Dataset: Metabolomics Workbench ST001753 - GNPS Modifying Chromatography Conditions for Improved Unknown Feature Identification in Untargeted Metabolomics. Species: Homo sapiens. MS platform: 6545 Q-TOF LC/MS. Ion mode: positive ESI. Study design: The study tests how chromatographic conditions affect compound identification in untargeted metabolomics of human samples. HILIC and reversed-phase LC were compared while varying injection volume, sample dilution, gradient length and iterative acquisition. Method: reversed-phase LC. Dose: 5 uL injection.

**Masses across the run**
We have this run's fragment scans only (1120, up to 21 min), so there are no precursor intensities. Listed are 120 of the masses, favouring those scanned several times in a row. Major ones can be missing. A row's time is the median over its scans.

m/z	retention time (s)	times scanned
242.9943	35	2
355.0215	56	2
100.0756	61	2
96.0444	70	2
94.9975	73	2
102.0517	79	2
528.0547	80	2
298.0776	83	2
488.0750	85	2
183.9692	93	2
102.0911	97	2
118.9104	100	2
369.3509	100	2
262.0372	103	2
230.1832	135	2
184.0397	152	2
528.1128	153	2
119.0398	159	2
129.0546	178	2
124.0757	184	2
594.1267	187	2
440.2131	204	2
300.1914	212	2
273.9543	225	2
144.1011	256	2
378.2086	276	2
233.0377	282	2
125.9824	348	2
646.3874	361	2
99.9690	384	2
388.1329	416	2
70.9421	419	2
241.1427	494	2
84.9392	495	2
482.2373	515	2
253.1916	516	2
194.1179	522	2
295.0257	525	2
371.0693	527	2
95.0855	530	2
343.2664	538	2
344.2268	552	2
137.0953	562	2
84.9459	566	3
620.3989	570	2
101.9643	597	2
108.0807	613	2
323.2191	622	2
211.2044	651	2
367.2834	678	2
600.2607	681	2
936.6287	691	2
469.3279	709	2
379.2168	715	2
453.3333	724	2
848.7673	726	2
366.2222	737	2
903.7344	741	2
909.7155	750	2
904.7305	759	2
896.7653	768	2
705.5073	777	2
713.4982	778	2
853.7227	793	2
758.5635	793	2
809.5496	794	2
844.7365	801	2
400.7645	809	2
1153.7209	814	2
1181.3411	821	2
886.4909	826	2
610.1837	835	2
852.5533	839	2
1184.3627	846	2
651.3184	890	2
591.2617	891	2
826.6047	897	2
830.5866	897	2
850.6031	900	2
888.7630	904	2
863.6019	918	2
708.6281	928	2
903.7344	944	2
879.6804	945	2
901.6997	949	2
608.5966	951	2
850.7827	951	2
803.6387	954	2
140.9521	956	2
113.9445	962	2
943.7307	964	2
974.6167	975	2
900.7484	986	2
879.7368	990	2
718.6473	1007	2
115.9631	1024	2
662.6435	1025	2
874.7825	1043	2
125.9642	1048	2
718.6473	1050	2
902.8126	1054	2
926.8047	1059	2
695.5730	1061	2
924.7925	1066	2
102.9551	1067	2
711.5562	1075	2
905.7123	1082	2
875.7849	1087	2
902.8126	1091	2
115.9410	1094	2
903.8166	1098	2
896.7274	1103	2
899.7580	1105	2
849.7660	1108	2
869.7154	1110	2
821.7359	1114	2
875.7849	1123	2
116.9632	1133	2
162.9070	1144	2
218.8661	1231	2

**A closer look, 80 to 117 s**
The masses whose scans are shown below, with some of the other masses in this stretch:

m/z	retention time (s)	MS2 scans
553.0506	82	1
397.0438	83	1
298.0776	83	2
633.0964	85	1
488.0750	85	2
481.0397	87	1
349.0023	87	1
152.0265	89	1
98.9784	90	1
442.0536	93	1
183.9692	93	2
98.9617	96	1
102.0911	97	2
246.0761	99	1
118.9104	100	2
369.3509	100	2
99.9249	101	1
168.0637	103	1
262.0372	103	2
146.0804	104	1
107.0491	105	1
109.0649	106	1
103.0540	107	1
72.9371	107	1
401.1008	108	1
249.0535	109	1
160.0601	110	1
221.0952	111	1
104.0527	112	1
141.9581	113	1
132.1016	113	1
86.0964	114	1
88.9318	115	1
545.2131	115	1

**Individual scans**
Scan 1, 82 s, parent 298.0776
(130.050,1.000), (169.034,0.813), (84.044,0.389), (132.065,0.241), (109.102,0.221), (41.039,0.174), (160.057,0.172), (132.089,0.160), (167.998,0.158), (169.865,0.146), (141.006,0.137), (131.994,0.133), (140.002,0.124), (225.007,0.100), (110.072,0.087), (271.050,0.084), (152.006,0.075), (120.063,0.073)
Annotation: Neutral losses: C5H7NO3 to 169.034. By mass alone: 132.065 C5H10NO3+, 130.050 C5H8NO3+, 84.044 C4H6NO+, 41.039 C3H5+. Formula: undetermined. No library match.

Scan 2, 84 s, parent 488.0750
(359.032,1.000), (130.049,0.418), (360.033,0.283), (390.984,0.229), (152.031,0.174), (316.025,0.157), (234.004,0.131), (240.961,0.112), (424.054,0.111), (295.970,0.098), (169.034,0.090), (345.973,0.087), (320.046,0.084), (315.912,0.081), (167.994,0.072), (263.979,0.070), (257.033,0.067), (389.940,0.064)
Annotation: Neutral losses: C5H7NO3 to 359.032. By mass alone: 130.049 C5H8NO3+. Formula: undetermined. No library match.

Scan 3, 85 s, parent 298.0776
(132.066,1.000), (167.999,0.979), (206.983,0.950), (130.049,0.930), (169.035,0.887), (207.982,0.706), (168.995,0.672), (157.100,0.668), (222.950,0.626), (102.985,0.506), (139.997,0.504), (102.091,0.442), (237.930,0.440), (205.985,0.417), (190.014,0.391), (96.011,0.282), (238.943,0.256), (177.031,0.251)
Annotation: Neutral losses: C5H7NO3 to 169.035. By mass alone: 132.066 C5H10NO3+, 130.049 C5H8NO3+. Formula: undetermined. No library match.

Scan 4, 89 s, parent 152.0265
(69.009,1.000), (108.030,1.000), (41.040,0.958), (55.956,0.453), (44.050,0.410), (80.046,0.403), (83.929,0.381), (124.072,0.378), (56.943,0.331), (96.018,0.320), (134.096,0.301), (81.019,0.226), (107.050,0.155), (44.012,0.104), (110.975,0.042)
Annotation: Formula: undetermined. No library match.

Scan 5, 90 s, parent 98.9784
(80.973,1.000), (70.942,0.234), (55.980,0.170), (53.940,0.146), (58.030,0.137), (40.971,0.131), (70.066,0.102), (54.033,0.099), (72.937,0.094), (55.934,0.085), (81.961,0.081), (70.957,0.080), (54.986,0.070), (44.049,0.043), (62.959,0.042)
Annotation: Likely inorganic or metal-containing ion. (p = 0.80)

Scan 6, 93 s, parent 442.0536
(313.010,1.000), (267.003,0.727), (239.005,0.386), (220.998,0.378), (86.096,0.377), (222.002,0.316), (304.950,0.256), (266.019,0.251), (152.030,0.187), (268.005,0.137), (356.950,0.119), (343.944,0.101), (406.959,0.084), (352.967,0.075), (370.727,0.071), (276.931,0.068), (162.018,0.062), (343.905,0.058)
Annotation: Neutral losses: C5H7NO3 to 313.010, C6H8O6 to 266.019. By mass alone: 86.096 C5H12N+. Formula: undetermined. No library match.

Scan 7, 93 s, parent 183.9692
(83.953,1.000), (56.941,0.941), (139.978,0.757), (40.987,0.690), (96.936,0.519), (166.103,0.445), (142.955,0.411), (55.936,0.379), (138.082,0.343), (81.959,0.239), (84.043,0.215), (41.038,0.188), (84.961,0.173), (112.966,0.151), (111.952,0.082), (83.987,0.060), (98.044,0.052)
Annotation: Neutral losses: CO2 to 139.978. Formula: undetermined. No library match.

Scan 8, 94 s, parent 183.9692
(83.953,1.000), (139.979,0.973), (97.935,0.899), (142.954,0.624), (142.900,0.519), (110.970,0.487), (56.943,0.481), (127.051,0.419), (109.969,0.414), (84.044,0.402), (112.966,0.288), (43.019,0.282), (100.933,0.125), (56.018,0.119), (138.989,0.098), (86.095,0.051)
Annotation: Neutral losses: CO2 to 139.979, C2H2O3 to 109.969. Formula: undetermined. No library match.

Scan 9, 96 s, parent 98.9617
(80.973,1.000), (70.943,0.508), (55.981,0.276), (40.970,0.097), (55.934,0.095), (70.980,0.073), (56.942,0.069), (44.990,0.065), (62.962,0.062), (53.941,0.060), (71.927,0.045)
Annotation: Likely inorganic or metal-containing ion. (p = 0.80)

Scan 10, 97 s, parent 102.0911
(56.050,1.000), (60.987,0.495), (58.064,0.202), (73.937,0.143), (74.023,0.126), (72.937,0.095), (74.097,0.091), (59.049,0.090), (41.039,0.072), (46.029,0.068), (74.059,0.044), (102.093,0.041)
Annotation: Ion formula C5H12NO+; adduct and structure open. (p = 0.99).
Peak assignments:
- 41.039 C3H5+
- 46.029 CH4NO+
- 56.050 C3H6N+
- 58.064 C3H8N+
- 59.049 C3H7O+
- 74.059 C3H8NO+
- 74.097 C4H12N+

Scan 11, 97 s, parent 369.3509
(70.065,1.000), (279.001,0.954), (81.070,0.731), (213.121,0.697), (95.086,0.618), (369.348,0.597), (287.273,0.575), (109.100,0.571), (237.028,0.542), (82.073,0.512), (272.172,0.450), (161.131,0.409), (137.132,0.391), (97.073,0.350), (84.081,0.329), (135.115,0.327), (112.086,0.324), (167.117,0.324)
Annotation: By mass alone: 137.132 C10H17+, 95.086 C7H11+, 84.081 C5H10N+, 81.070 C6H9+, 70.065 C4H8N+. Formula: undetermined. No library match.

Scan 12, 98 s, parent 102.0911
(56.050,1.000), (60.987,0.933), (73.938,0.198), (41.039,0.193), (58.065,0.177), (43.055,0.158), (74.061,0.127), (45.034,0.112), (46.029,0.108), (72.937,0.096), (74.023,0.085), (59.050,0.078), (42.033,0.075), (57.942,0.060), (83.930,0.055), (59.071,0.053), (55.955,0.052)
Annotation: Ion formula C5H12NO+; adduct and structure open. (p = 0.99).
Peak assignments:
- 41.039 C3H5+
- 42.033 C2H4N+
- 43.055 C3H7+
- 45.034 C2H5O+
- 46.029 CH4NO+
- 56.050 C3H6N+
- 58.065 C3H8N+
- 59.050 C3H7O+
- 74.061 C3H8NO+

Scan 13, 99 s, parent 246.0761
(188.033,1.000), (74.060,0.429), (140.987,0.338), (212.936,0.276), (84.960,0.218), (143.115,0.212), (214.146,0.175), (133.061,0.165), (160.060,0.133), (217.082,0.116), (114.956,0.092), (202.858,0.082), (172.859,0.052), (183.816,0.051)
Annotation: Likely formula C13H11NO4 ([M+H]+, ion C13H12NO4+).

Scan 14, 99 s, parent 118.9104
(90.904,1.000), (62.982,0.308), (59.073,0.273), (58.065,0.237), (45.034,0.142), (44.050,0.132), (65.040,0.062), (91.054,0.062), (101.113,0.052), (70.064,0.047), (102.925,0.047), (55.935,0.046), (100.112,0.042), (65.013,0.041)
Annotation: Formula: undetermined. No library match.

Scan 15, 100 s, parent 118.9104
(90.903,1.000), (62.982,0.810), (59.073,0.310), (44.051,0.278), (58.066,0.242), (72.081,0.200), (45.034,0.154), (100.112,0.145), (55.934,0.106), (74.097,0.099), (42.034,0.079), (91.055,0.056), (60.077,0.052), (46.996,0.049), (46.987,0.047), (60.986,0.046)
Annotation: Formula: undetermined. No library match.

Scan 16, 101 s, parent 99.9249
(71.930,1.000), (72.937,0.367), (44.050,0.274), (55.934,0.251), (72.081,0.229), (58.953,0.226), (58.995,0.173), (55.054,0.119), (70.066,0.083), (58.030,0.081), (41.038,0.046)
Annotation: Neutral losses: CO to 71.930, CO2 to 55.934. Formula: undetermined. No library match.

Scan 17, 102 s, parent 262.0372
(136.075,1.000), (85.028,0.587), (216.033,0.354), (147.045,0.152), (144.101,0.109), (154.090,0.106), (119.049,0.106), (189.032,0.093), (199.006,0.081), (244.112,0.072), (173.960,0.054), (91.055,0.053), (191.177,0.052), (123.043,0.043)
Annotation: [M+H]+ of C9H11NO6S, probably tyrosine O-sulfate, NC(Cc1ccc(OS(=O)(=O)O)cc1)C(=O)O. (p = 0.71). Likely class: Carboxylic acids and derivatives.
Candidates for C9H11NO6S [M+H]+, with the chance of each:
- tyrosine O-sulfate, NC(Cc1ccc(OS(=O)(=O)O)cc1)C(=O)O: 71%
- N-sulfotyrosine, O=C(O)C(Cc1ccc(O)cc1)NS(=O)(=O)O: 4%
- other: 25%
Peak assignments:
- 85.028 C4H5O2+
- 119.049 C8H7O+
- 123.043 C7H7O2+
- 136.075 C8H10NO+ tyrosine immonium
- 199.006 C8H7O4S+
- 216.033 C8H10NO4S+

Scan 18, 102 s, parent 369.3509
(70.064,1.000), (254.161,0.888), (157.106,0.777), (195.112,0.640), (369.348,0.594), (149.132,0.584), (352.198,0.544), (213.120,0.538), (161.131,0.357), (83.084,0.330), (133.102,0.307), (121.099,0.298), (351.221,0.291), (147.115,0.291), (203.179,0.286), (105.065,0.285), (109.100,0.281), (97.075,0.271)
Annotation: By mass alone: 149.132 C11H17+, 133.102 C10H13+, 105.065 C3H9N2O2+, 97.075 C5H9N2+, 70.064 C4H8N+. Formula: undetermined. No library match.

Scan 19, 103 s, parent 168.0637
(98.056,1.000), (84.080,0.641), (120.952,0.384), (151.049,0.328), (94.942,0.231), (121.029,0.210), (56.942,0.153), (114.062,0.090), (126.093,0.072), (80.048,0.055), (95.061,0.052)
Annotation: By mass alone: 95.061 C5H7N2+, 84.080 C5H10N+. Formula: undetermined. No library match.

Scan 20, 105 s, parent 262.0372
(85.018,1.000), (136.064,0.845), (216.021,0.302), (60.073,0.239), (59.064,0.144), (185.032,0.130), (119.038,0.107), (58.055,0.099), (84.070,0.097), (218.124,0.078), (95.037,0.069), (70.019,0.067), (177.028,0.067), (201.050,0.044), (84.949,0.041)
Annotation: Ion formula C9H12NO6S+; adduct and structure open. This scan alone may not settle the call.

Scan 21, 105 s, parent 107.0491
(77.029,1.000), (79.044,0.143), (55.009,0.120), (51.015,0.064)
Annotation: Ion formula C7H7O+; adduct and structure open. This scan alone may not settle the call. Some main peaks are unassigned, so the spectrum may be mixed.

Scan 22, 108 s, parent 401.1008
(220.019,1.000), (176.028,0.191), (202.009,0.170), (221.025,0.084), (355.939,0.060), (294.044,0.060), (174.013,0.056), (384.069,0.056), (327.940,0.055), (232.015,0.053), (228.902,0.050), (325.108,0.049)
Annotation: Ranked ion formulas (unconfirmed): C16H21N2O8S+, score 0.36. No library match.

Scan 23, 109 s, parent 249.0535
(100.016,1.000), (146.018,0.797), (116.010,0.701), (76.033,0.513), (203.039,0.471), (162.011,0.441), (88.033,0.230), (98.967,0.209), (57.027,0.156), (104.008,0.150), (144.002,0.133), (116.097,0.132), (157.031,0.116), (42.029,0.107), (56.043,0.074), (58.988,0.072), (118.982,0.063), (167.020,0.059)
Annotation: Best ion formula, uncertain: C8H13N2O5S+. This scan alone may not settle the call.

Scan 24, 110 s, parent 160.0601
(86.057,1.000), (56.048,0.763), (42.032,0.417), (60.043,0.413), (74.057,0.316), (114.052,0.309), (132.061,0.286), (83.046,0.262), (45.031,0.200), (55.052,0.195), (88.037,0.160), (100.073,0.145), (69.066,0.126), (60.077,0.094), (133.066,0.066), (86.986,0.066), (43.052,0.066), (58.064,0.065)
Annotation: Best ion formula, uncertain: C6H10NO4+. The call may need more than this one scan.

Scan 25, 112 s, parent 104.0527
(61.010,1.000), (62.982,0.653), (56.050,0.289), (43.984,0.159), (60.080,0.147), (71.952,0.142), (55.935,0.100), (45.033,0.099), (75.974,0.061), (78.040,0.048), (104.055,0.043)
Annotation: Ion formula C4H10NS+; adduct and structure open. Possibly formed in the source. (p = 0.92).
Peak assignments:
- 56.050 C3H6N+
- 60.080 C3H10N+
- 61.010 C2H5S+

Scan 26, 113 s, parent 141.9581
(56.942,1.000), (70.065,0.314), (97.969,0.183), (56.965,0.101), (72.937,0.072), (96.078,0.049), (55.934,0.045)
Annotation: Likely inorganic or metal-containing ion. (p = 0.80)

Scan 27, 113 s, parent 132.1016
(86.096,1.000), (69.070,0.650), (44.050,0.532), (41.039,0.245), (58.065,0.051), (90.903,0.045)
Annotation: [M+H]+ of C6H13NO2; a weak lead is Leucine, CC(C)CC(N)C(=O)O or something close to it. (p = 0.62). Likely class: Carboxylic acids and derivatives.
Peak assignments:
- 41.039 C3H5+
- 44.050 C2H6N+
- 58.065 C3H8N+
- 69.070 C5H9+
- 86.096 C5H12N+

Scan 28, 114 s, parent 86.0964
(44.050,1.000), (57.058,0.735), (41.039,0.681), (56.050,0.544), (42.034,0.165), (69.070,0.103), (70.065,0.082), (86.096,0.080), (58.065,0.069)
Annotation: Ion formula C5H12N+; adduct and structure open. (p = 1.00).
Peak assignments:
- 41.039 C3H5+
- 42.034 C2H4N+
- 44.050 C2H6N+
- 56.050 C3H6N+
- 58.065 C3H8N+
- 69.070 C5H9+
- 70.065 C4H8N+
- 86.096 C5H12N+ (precursor)

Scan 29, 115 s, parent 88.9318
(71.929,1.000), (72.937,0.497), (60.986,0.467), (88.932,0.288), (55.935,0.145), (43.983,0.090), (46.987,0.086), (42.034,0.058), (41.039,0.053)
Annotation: Likely inorganic or metal-containing ion. (p = 0.80)

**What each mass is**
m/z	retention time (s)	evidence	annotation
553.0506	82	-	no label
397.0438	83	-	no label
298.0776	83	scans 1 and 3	no label
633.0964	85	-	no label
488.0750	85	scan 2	no label
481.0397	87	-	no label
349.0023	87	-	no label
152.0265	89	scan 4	no label
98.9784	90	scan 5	probably an inorganic or metal-containing ion
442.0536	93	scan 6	no label
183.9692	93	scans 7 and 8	no label
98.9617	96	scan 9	probably an inorganic or metal-containing ion
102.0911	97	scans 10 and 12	C5H12NO+
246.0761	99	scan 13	probably C13H11NO4 [M+H]+
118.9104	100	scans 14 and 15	no label
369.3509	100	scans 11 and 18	no label
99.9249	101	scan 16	no label
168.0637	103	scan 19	no label
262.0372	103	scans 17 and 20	likely tyrosine O-sulfate, C9H11NO6S [M+H]+
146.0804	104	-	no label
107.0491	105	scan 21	probably C7H7O+ (the spectrum may be mixed)
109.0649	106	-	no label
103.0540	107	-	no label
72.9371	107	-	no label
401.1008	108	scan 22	no label
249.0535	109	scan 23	tentatively C8H13N2O5S+
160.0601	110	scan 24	tentatively C6H10NO4+
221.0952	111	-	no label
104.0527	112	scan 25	probably C4H10NS+
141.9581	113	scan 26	probably an inorganic or metal-containing ion
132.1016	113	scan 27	tentatively Leucine or an isomer, C6H13NO2 [M+H]+
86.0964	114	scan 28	C5H12N+
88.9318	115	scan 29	probably an inorganic or metal-containing ion
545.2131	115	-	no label